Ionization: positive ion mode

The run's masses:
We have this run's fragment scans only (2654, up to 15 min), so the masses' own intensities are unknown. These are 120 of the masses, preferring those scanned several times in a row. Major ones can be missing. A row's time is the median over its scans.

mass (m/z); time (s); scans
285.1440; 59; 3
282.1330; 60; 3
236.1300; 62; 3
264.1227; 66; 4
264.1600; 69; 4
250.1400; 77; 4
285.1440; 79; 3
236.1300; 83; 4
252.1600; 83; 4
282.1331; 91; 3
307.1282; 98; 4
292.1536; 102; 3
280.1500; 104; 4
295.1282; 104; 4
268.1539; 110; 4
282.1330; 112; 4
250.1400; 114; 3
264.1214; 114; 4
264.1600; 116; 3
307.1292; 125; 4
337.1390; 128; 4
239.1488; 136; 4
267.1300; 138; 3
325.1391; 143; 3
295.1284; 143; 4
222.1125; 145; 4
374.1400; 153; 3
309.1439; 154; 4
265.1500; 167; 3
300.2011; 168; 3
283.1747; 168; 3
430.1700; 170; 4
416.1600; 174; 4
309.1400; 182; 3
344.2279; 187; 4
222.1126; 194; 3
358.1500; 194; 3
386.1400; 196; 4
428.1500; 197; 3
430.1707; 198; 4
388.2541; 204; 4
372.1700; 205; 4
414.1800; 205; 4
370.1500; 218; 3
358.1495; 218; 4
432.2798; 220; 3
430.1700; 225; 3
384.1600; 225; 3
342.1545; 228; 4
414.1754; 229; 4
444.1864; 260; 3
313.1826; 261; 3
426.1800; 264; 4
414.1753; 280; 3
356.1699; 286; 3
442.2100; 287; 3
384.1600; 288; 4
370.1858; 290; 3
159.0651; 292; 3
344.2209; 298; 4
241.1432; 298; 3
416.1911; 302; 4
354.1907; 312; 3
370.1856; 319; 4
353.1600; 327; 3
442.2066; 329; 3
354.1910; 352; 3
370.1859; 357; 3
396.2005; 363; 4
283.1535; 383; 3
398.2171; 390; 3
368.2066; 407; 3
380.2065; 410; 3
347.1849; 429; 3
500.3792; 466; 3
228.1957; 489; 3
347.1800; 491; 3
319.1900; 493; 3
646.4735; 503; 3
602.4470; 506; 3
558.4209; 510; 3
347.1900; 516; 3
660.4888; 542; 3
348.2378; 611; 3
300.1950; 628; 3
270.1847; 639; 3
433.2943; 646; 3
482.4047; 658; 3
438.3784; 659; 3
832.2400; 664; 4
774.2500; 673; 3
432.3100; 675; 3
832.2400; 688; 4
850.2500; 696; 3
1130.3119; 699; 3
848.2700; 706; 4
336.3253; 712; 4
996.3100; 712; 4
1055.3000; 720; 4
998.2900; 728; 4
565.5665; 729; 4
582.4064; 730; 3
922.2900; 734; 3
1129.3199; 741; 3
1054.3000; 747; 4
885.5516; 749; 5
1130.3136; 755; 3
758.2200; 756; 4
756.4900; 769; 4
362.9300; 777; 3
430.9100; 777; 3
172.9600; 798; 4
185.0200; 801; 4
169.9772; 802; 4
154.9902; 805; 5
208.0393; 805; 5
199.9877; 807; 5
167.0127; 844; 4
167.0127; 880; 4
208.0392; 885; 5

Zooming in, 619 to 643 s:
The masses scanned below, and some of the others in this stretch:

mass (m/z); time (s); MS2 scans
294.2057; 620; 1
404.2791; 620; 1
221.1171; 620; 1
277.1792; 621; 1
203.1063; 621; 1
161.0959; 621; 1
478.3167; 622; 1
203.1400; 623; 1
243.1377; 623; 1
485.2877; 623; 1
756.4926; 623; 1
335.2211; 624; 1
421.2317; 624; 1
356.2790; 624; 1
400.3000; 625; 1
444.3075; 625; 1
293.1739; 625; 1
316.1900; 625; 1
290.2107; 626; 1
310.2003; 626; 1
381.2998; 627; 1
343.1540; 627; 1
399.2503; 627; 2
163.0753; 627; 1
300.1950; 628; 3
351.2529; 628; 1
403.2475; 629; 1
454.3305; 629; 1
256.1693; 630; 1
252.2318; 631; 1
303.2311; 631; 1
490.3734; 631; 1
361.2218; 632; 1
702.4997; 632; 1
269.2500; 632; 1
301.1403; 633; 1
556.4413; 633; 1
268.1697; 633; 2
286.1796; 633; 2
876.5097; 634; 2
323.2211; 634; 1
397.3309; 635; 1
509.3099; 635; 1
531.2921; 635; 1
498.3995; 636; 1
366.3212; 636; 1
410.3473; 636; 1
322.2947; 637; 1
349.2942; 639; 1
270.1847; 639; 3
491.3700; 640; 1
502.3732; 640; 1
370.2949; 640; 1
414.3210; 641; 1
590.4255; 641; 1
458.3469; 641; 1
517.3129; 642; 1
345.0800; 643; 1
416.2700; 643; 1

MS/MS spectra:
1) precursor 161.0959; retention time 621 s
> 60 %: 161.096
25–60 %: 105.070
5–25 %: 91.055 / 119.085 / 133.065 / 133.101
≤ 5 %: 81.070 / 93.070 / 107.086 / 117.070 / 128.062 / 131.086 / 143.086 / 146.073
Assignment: The ion is C11H13O+.
Annotated peaks: 81.070 C6H9+ (loss of C5H4O); 91.055 C7H7+ (loss of C4H6O); 93.070 C7H9+ (loss of C4H4O); 105.070 C8H9+ (loss of C3H4O); 107.086 C8H11+ (loss of C3H2O); 117.070 C9H9+ (loss of C2H4O); 119.085 C9H11+ (loss of C2H2O); 131.086 C10H11+ (loss of CH2O); 133.065 C9H9O+ (loss of C2H4); 133.101 C10H13+ (loss of CO); 143.086 C11H11+ (loss of H2O); 161.096 C11H13O+ precursor

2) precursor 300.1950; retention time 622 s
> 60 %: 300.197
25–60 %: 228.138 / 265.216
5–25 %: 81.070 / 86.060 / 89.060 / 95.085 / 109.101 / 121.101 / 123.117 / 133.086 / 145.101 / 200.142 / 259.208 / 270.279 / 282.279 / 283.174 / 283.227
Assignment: C19H26NO2+; most likely C19H25NO2 as [M+H]+. No structure assigned. Likely class: Indoles and derivatives. A better scan would help confirm this.
Annotated peaks: 81.070 C6H9+; 86.060 C4H8NO+; 95.085 C7H11+; 109.101 C8H13+ (loss of C11H13NO2); 121.101 C9H13+ (loss of C10H13NO2); 123.117 C9H15+ (loss of C10H11NO2); 145.101 C11H13+ (loss of C8H13NO2); 200.142 C14H18N+ (loss of C5H8O2); 228.138 C15H18NO+ (loss of C4H8O); 300.197 C19H26NO2+ precursor

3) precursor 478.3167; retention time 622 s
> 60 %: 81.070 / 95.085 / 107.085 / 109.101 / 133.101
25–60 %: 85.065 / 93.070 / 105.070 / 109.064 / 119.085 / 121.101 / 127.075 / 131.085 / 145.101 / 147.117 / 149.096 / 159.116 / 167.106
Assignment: C27H44NO6+; most likely C27H40O6 as [M+NH4]+. No structure assigned.
Annotated peaks: 81.070 C6H9+; 85.065 C5H9O+; 93.070 C7H9+; 95.085 C7H11+; 105.070 C8H9+; 107.085 C8H11+; 109.064 C7H9O+; 109.101 C8H13+; 119.085 C9H11+; 121.101 C9H13+; 127.075 C7H11O2+; 131.085 C10H11+; 133.101 C10H13+; 145.101 C11H13+; 147.117 C11H15+; 149.096 C10H13O+; 159.116 C12H15+; 167.106 C10H15O2+

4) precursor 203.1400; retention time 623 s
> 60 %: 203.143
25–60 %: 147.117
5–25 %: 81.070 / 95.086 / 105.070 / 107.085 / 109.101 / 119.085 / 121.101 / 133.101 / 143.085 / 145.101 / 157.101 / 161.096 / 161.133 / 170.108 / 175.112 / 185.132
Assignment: The ion is C14H19O+.
Annotated peaks: 81.070 C6H9+ (loss of C8H10O); 95.086 C7H11+ (loss of C7H8O); 105.070 C8H9+ (loss of C6H10O); 107.085 C8H11+ (loss of C6H8O); 109.101 C8H13+ (loss of C6H6O); 119.085 C9H11+ (loss of C5H8O); 121.101 C9H13+ (loss of C5H6O); 133.101 C10H13+ (loss of C4H6O); 143.085 C11H11+ (loss of C3H8O); 145.101 C11H13+ (loss of C3H6O); 147.117 C11H15+ (loss of C3H4O); 157.101 C12H13+ (loss of C2H6O); 161.096 C11H13O+ (loss of C3H6); 161.133 C12H17+ (loss of C2H2O); 170.108 C13H14+•; 175.112 C12H15O+ (loss of C2H4); 185.132 C14H17+ (loss of H2O); 203.143 C14H19O+ precursor

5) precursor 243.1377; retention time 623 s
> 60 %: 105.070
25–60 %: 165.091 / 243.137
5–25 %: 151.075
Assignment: The ion is C16H19O2+. Likely class: Stilbenes.
Annotated peaks: 105.070 C8H9+ (loss of C8H10O2); 151.075 C9H11O2+ (loss of C7H8); 165.091 C10H13O2+ (loss of C6H6); 243.137 C16H19O2+ precursor

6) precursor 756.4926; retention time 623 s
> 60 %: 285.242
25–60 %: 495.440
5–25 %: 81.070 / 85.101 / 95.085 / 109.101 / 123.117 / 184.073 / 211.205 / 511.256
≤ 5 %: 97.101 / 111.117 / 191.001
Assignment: [M+NH4]+ of SQDG 14:0_14:0, C37H70O12S (rule-based lipid annotation).
Annotated peaks: 81.070 C6H9+; 85.101 C6H13+; 95.085 C7H11+; 97.101 C7H13+; 109.101 C8H13+; 111.117 C8H15+; 123.117 C9H15+; 191.001 C6H7O5S+; 211.205 C14H27O+; 285.242 C17H33O3+; 495.440 C31H59O4+; 511.256 C23H43O10S+

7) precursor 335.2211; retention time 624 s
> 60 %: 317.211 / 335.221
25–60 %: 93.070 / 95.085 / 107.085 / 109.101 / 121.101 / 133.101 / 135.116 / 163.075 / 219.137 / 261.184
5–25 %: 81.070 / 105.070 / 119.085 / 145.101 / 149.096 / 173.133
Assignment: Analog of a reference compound (CC1=C(CCC(C)CC(=O)O)C2(C)CCCC(C)(C)C2C(=O)C1); mass difference +13.9793, +O -H2. That gives C20H30O4 ([M+H]+). The scaffold is a hypothesis.
Annotated peaks: 81.070 C6H9+; 93.070 C7H9+; 95.085 C7H11+; 105.070 C8H9+; 107.085 C8H11+; 109.101 C8H13+; 119.085 C9H11+; 121.101 C9H13+; 133.101 C10H13+; 135.116 C10H15+; 145.101 C11H13+ (loss of C9H18O4); 149.096 C10H13O+ (loss of C10H18O3); 163.075 C10H11O2+ (loss of C10H20O2); 173.133 C13H17+ (loss of C7H14O4); 317.211 C20H29O3+ (loss of H2O); 335.221 C20H31O4+ precursor

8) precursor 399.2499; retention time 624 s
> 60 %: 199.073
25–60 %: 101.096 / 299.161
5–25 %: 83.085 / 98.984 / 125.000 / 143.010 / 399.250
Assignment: Putatively Tri(butoxyethyl)phosphate (C18H39O7P, [M+H]+): O(CCOCCCC)P(=O)(OCCOCCCC)OCCOCCCC.
Annotated peaks: 83.085 C6H11+; 98.984 H4O4P+; 101.096 C6H13O+ (*CCOCCCC); 125.000 C2H6O4P+; 143.010 C2H8O5P+; 199.073 C6H16O5P+; 299.161 C12H28O6P+ (*OP(=O)(OCCOCCCC)OCCOCCCC); 399.250 C18H40O7P+ precursor

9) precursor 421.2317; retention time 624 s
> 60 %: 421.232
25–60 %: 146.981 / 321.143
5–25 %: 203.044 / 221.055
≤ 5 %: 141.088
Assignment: Elutes with scan 8, and the two masses fit one molecule, C18H39O7P, as [M+H]+ there and [M+Na]+ here. That would make the ion C18H39NaO7P+.
Ranked candidates for C18H39O7P [M+Na]+: 0.17 Tri(butoxyethyl)phosphate, CCCCOCCOP(=O)(OCCOCCCC)OCCOCCCC; 0.83 not listed
Annotated peaks: 141.088 C6H14NaO2+; 146.981 C2H5NaO4P+; 203.044 C6H13NaO4P+; 221.055 C6H15NaO5P+; 321.143 C12H27NaO6P+ (loss of C6H12O); 421.232 C18H39NaO7P+ precursor

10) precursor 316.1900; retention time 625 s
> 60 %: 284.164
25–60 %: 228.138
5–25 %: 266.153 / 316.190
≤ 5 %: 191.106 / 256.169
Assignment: C19H26NO3+; most likely C19H25NO3 as [M+H]+. No structure assigned.
Annotated peaks: 191.106 C12H15O2+ (loss of C7H11NO); 228.138 C15H18NO+ (loss of C4H8O2); 256.169 C17H22NO+ (loss of C2H4O2); 266.153 C18H20NO+; 284.164 C18H22NO2+ (loss of CH4O); 316.190 C19H26NO3+ precursor

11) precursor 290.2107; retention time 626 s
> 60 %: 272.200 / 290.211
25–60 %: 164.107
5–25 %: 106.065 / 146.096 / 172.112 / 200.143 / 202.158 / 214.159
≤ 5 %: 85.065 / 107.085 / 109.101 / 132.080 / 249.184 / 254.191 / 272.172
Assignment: C18H28NO2+; most likely C18H27NO2 as [M+H]+. No structure assigned.
Annotated peaks: 85.065 C5H9O+; 106.065 C7H8N+ (loss of C11H20O2); 107.085 C8H11+ (loss of C10H17NO2); 109.101 C8H13+ (loss of C10H15NO2); 132.080 C9H10N+ (loss of C9H18O2); 146.096 C10H12N+ (loss of C8H16O2); 164.107 C10H14NO+ (loss of C8H14O); 172.112 C12H14N+ (loss of C6H14O2); 200.143 C14H18N+ (loss of C4H10O2); 202.158 C14H20N+ (loss of C4H8O2); 214.159 C15H20N+ (loss of C3H8O2); 249.184 C16H25O2+ (loss of C2H3N); 254.191 C18H24N+ (loss of 2 H2O); 272.200 C18H26NO+ (loss of H2O); 290.211 C18H28NO2+ precursor

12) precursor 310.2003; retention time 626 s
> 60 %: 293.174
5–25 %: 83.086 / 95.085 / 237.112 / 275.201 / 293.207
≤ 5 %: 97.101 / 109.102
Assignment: C17H28NO4+; most likely C17H24O4 as [M+NH4]+. No structure assigned.
Annotated peaks: 83.086 C6H11+; 95.085 C7H11+; 97.101 C7H13+; 109.102 C8H13+; 237.112 C13H17O4+ (loss of C4H11N); 293.174 C17H25O4+ (loss of NH3)

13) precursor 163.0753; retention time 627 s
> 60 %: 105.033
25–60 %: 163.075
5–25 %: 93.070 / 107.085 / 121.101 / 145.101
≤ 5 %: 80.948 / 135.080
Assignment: The ion is C10H11O2+.
Annotated peaks: 93.070 C7H9+ (loss of C3H2O2); 105.033 C7H5O+ (loss of C3H6O); 107.085 C8H11+ (loss of C2O2); 135.080 C9H11O+ (loss of CO); 163.075 C10H11O2+ precursor

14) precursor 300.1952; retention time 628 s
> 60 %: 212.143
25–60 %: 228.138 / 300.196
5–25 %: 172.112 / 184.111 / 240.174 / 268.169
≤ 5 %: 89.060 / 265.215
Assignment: C19H26NO2+; most likely C19H25NO2 as [M+H]+. No structure assigned. Likely class: Indoles and derivatives.
Annotated peaks: 172.112 C12H14N+ (loss of C7H12O2); 184.111 C13H14N+ (loss of C6H12O2); 212.143 C15H18N+ (loss of C4H8O2); 228.138 C15H18NO+ (loss of C4H8O); 240.174 C17H22N+ (loss of C2H4O2); 268.169 C18H22NO+ (loss of CH4O); 300.196 C19H26NO2+ precursor

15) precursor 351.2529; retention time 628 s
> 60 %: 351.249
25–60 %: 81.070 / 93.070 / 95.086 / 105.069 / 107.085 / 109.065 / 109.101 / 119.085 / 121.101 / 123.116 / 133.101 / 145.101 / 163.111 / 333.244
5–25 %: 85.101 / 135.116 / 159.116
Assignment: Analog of 6-Oxocativic acid (CC1=CC(=O)C2C(C)(C)CCCC2(C)C1CCC(C)CC(=O)O); mass difference +30.0106, +CH2O. Formula C21H34O4, [M+H]+. Treat the relationship as a lead only.
Annotated peaks: 81.070 C6H9+; 93.070 C7H9+; 95.086 C7H11+; 105.069 C8H9+; 107.085 C8H11+; 109.065 C7H9O+; 109.101 C8H13+; 119.085 C9H11+; 121.101 C9H13+; 123.116 C9H15+; 133.101 C10H13+; 135.116 C10H15+; 145.101 C11H13+; 159.116 C12H15+ (loss of C9H20O4); 163.111 C11H15O+ (loss of C10H20O3); 351.249 C21H35O4+ precursor

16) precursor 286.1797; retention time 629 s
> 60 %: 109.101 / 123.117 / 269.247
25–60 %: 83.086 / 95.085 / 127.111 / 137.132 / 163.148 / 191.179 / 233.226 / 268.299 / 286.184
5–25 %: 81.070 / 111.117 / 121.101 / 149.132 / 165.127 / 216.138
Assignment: Tentative composition C18H24NO2+.
Annotated peaks: 81.070 C6H9+; 83.086 C6H11+; 95.085 C7H11+ (loss of C11H13NO2); 109.101 C8H13+ (loss of C10H11NO2); 111.117 C8H15+ (loss of C10H9NO2); 121.101 C9H13+ (loss of C9H11NO2); 123.117 C9H15+ (loss of C9H9NO2); 127.111 C8H15O+ (loss of C10H9NO); 137.132 C10H17+ (loss of C8H7NO2); 149.132 C11H17+ (loss of C7H7NO2); 163.148 C12H19+ (loss of C6H5NO2); 165.127 C11H17O+ (loss of C7H7NO); 216.138 C14H18NO+ (loss of C4H6O)

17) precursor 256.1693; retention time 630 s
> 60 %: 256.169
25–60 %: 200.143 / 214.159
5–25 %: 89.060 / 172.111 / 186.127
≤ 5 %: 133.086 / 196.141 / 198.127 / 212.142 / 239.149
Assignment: The ion is C17H22NO+.
Annotated peaks: 172.111 C12H14N+ (loss of C5H8O); 186.127 C13H16N+ (loss of C4H6O); 198.127 C14H16N+ (loss of C3H6O); 200.143 C14H18N+ (loss of C3H4O); 212.142 C15H18N+ (loss of C2H4O); 214.159 C15H20N+ (loss of C2H2O); 256.169 C17H22NO+ precursor

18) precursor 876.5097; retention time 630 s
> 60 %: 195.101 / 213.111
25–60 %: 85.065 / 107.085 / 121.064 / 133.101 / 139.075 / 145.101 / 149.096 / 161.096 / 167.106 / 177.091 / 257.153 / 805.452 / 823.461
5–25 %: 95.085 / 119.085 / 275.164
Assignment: [M+NH4]+ of C47H70O14; a weak lead is CC1=CC(C)CC2(C)CCC(O2)C23CCC(C)(CC(O2)C2OC(C)(CC2=O)C2OC4(CCCC(O4)C(C)C(=O)OC4CC(C5(O)OCCC(C)C5O)OC4C=C1)CCC2O)O3 or something close to it.
Annotated peaks: 85.065 C5H9O+; 95.085 C7H11+; 107.085 C8H11+; 119.085 C9H11+; 121.064 C8H9O+; 133.101 C10H13+; 139.075 C8H11O2+; 145.101 C11H13+; 149.096 C10H13O+; 161.096 C11H13O+; 167.106 C10H15O2+; 177.091 C11H13O2+; 195.101 C11H15O3+; 213.111 C11H17O4+; 257.153 C17H21O2+; 275.164 C17H23O3+; 805.452 C47H65O11+; 823.461 C47H67O12+ (loss of 2 H2O + NH3)

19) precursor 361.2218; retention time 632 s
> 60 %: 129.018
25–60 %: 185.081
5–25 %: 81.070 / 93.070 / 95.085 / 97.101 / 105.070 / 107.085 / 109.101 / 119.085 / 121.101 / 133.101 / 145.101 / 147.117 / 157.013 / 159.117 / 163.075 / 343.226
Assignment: [M+H]+ of C18H32O7: Tributyl citrate, CCCCOC(=O)CC(O)(CC(=O)OCCCC)C(=O)OCCCC, or an isomer much like it. Likely class: Carboxylic acids and derivatives.
Ranked candidates for C18H32O7 [M+H]+: 0.28 Tributyl citrate, CCCCOC(=O)CC(O)(CC(=O)OCCCC)C(=O)OCCCC; 0.04 tris(2-methylpropyl) 2-hydroxypropane-1,2,3-tricarboxylate, CC(C)COC(=O)CC(O)(CC(=O)OCC(C)C)C(=O)OCC(C)C; 0.68 not listed
Annotated peaks: 81.070 C6H9+; 93.070 C7H9+; 95.085 C7H11+; 97.101 C7H13+; 105.070 C8H9+; 107.085 C8H11+; 109.101 C8H13+; 119.085 C9H11+; 121.101 C9H13+; 129.018 C5H5O4+; 133.101 C10H13+; 145.101 C11H13+; 147.117 C11H15+; 157.013 C6H5O5+; 159.117 C12H15+; 163.075 C10H11O2+; 185.081 C9H13O4+ (loss of C9H20O3)

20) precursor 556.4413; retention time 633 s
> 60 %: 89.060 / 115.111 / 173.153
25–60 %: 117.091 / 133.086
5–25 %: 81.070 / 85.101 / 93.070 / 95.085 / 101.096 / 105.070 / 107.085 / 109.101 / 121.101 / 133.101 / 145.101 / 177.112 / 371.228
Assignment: C28H62NO9+; most likely C28H58O9 as [M+NH4]+. No structure assigned. Likely class: Organooxygen compounds.
Annotated peaks: 81.070 C6H9+; 85.101 C6H13+; 89.060 C4H9O2+; 93.070 C7H9+; 95.085 C7H11+; 101.096 C6H13O+; 105.070 C8H9+; 107.085 C8H11+; 109.101 C8H13+; 115.111 C7H15O+; 117.091 C6H13O2+; 121.101 C9H13+; 133.086 C6H13O3+; 133.101 C10H13+; 145.101 C11H13+; 173.153 C10H21O2+; 177.112 C8H17O4+; 371.228 C16H35O9+ (loss of C12H27N)

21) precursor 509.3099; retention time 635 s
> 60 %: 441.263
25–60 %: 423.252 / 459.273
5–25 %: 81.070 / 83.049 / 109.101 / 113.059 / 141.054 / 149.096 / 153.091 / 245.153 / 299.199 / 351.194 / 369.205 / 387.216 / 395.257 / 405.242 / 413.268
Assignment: C28H45O8+; most likely C28H44O8 as [M+H]+. No structure assigned.
Annotated peaks: 81.070 C6H9+; 83.049 C5H7O+; 109.101 C8H13+; 113.059 C6H9O2+; 141.054 C7H9O3+; 149.096 C10H13O+; 153.091 C9H13O2+; 245.153 C16H21O2+; 299.199 C20H27O2+; 395.257 C26H35O3+; 405.242 C27H33O3+; 413.268 C26H37O4+; 423.252 C27H35O4+; 441.263 C27H37O5+; 459.273 C27H39O6+

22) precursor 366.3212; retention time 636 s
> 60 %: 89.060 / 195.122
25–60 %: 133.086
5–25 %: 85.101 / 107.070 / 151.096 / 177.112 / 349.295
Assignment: C19H44NO5+; most likely C19H40O5 as [M+NH4]+. No structure assigned. Likely class: Organooxygen compounds.
Ranked candidates for C19H40O5 [M+NH4]+: 0.49 2-[2-[2-(2-undecoxyethoxy)ethoxy]ethoxy]ethanol, CCCCCCCCCCCOCCOCCOCCOCCO; 0.51 not listed
Annotated peaks: 85.101 C6H13+; 107.070 C4H11O3+; 151.096 C6H15O4+; 195.122 C8H19O5+ (loss of C11H25N); 349.295 C19H41O5+ (loss of NH3)

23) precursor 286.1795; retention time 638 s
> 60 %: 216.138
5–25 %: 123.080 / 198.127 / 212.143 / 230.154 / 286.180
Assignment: Tentative composition C18H24NO2+.
Annotated peaks: 123.080 C8H11O+ (loss of C10H13NO); 198.127 C14H16N+ (loss of C4H8O2); 212.143 C15H18N+ (loss of C3H6O2); 216.138 C14H18NO+ (loss of C4H6O); 230.154 C15H20NO+ (loss of C3H4O); 286.180 C18H24NO2+ precursor

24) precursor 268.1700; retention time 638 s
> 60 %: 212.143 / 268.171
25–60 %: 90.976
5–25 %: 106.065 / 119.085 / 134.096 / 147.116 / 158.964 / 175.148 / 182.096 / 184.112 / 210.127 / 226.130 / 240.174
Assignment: The ion is C18H22NO+. May be an in-source fragment.
Annotated peaks: 106.065 C7H8N+ (loss of C11H14O); 119.085 C9H11+ (loss of C9H11NO); 134.096 C9H12N+ (loss of C9H10O); 147.116 C11H15+ (loss of C7H7NO); 175.148 C13H19+ (loss of C5H3NO); 182.096 C13H12N+ (loss of C5H10O); 184.112 C13H14N+ (loss of C5H8O); 210.127 C15H16N+ (loss of C3H6O); 212.143 C15H18N+ (loss of C3H4O); 240.174 C17H22N+ (loss of CO); 268.171 C18H22NO+ precursor

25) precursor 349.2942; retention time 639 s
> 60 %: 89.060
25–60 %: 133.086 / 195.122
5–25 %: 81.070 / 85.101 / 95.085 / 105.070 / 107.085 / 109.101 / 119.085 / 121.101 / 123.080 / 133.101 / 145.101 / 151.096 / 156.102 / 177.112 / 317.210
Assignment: Appears at about the same time as scan 22, and the two masses fit one molecule, C19H40O5, as [M+NH4]+ there and [M+H]+ here. [M+H]+ of C19H40O5; a weak lead is 2-[2-[2-(2-undecoxyethoxy)ethoxy]ethoxy]ethanol, CCCCCCCCCCCOCCOCCOCCOCCO or something close to it.
Annotated peaks: 81.070 C6H9+; 85.101 C6H13+; 95.085 C7H11+; 105.070 C8H9+; 107.085 C8H11+; 109.101 C8H13+; 119.085 C9H11+; 121.101 C9H13+; 123.080 C8H11O+; 133.101 C10H13+; 145.101 C11H13+; 151.096 C6H15O4+ (loss of C13H26O); 195.122 C8H19O5+ (loss of C11H22)

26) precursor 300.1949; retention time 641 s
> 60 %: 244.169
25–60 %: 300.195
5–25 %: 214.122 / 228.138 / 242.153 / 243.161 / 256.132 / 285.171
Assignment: C19H26NO2+; most likely C19H25NO2 as [M+H]+. No structure assigned.
Annotated peaks: 214.122 C14H16NO+ (loss of C5H10O); 228.138 C15H18NO+ (loss of C4H8O); 242.153 C16H20NO+ (loss of C3H6O); 243.161 C16H21NO+•; 244.169 C16H22NO+ (loss of C3H4O); 256.132 C16H18NO2+ (loss of C3H8); 285.171 C18H23NO2+•; 300.195 C19H26NO2+ precursor

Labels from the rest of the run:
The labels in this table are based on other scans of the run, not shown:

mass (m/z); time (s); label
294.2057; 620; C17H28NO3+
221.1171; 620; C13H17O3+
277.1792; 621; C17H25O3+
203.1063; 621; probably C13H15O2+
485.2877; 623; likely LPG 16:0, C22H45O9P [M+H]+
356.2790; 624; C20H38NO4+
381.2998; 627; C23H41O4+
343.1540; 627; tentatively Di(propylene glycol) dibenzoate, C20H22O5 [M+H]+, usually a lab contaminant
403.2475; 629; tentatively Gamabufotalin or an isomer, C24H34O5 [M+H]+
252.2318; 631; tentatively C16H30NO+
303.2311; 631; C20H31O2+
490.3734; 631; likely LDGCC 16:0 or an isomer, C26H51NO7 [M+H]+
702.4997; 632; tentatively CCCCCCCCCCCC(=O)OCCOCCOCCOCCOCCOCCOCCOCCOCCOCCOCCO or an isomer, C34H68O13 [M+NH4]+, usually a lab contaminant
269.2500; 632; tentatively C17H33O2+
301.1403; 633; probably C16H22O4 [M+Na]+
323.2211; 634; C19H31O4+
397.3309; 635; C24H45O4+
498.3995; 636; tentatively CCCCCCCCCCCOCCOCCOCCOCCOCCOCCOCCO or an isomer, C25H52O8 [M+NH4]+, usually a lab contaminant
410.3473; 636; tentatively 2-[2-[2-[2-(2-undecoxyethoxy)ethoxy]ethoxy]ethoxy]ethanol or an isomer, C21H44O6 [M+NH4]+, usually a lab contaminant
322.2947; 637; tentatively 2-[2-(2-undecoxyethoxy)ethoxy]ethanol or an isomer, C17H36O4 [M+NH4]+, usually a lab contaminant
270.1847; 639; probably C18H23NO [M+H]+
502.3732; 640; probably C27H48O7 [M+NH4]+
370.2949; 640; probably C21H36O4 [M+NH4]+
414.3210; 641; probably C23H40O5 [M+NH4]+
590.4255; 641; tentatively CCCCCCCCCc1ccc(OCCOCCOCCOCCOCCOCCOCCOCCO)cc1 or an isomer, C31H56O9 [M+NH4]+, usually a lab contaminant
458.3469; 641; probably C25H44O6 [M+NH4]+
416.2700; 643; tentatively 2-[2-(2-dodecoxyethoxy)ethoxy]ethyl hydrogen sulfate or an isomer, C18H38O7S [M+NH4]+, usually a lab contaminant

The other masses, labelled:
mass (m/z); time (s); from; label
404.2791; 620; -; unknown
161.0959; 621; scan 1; C11H13O+
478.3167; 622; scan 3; probably C27H40O6 [M+NH4]+
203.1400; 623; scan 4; C14H19O+
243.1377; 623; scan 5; C16H19O2+
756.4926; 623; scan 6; SQDG 14:0_14:0, C37H70O12S [M+NH4]+
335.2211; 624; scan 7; probably C20H30O4 [M+H]+
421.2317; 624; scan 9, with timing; probably [M+Na]+ of the molecule that gives 399.2503 (putatively Tri(butoxyethyl)phosphate), usually a lab contaminant
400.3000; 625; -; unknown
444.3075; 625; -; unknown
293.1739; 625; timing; probably [M+H]+ of the molecule that gives 310.2003 (C17H24O4)
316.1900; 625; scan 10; probably C19H25NO3 [M+H]+
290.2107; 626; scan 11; probably C18H27NO2 [M+H]+
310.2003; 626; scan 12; probably C17H24O4 [M+NH4]+
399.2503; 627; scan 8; putatively Tri(butoxyethyl)phosphate, C18H39O7P [M+H]+, usually a lab contaminant
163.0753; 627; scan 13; C10H11O2+
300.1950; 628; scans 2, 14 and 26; probably C19H25NO2 [M+H]+
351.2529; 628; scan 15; probably C21H34O4 [M+H]+
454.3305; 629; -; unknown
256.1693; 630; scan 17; C17H22NO+
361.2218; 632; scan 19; Tributyl citrate or an isomer, C18H32O7 [M+H]+, usually a lab contaminant
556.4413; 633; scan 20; probably C28H58O9 [M+NH4]+, in a PEG-type series, so probably a contaminant
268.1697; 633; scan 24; probably C18H22NO+
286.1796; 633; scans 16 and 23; tentatively C18H24NO2+
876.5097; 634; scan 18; tentatively CC1=CC(C)CC2(C)CCC(O2)C23CCC(C)(CC(O2)C2OC(C)(CC2=O)C2OC4(CCCC(O4)C(C)C(=O)OC4CC(C5(O)OCCC(C)C5O)OC4C=C1)CCC2O)O3 or an isomer, C47H70O14 [M+NH4]+
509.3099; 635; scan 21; probably C28H44O8 [M+H]+
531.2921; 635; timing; probably [M+Na]+ of the molecule that gives 509.3099 (C28H44O8)
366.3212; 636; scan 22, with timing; probably [M+NH4]+ of the molecule that gives 349.2942 (C19H40O5), usually a lab contaminant
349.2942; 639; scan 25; tentatively 2-[2-[2-(2-undecoxyethoxy)ethoxy]ethoxy]ethanol or an isomer, C19H40O5 [M+H]+, usually a lab contaminant
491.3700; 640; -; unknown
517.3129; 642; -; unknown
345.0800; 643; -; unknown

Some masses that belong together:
- At 626 s, 2 masses probably come from one molecule, C17H24O4: 310.2003 [M+NH4]+ and 293.1739 [M+H]+.
- At 627 s, 2 masses probably come from one molecule, putatively Tri(butoxyethyl)phosphate (C18H39O7P), usually a lab contaminant: 399.2503 [M+H]+ and 421.2317 [M+Na]+.
- At 635 s, 2 masses probably come from one molecule, C28H44O8: 509.3099 [M+H]+ and 531.2921 [M+Na]+.
- At 639 s, 2 masses probably come from one molecule, tentatively 2-[2-[2-(2-undecoxyethoxy)ethoxy]ethoxy]ethanol or an isomer (C19H40O5), usually a lab contaminant: 349.2942 [M+H]+ and 366.3212 [M+NH4]+.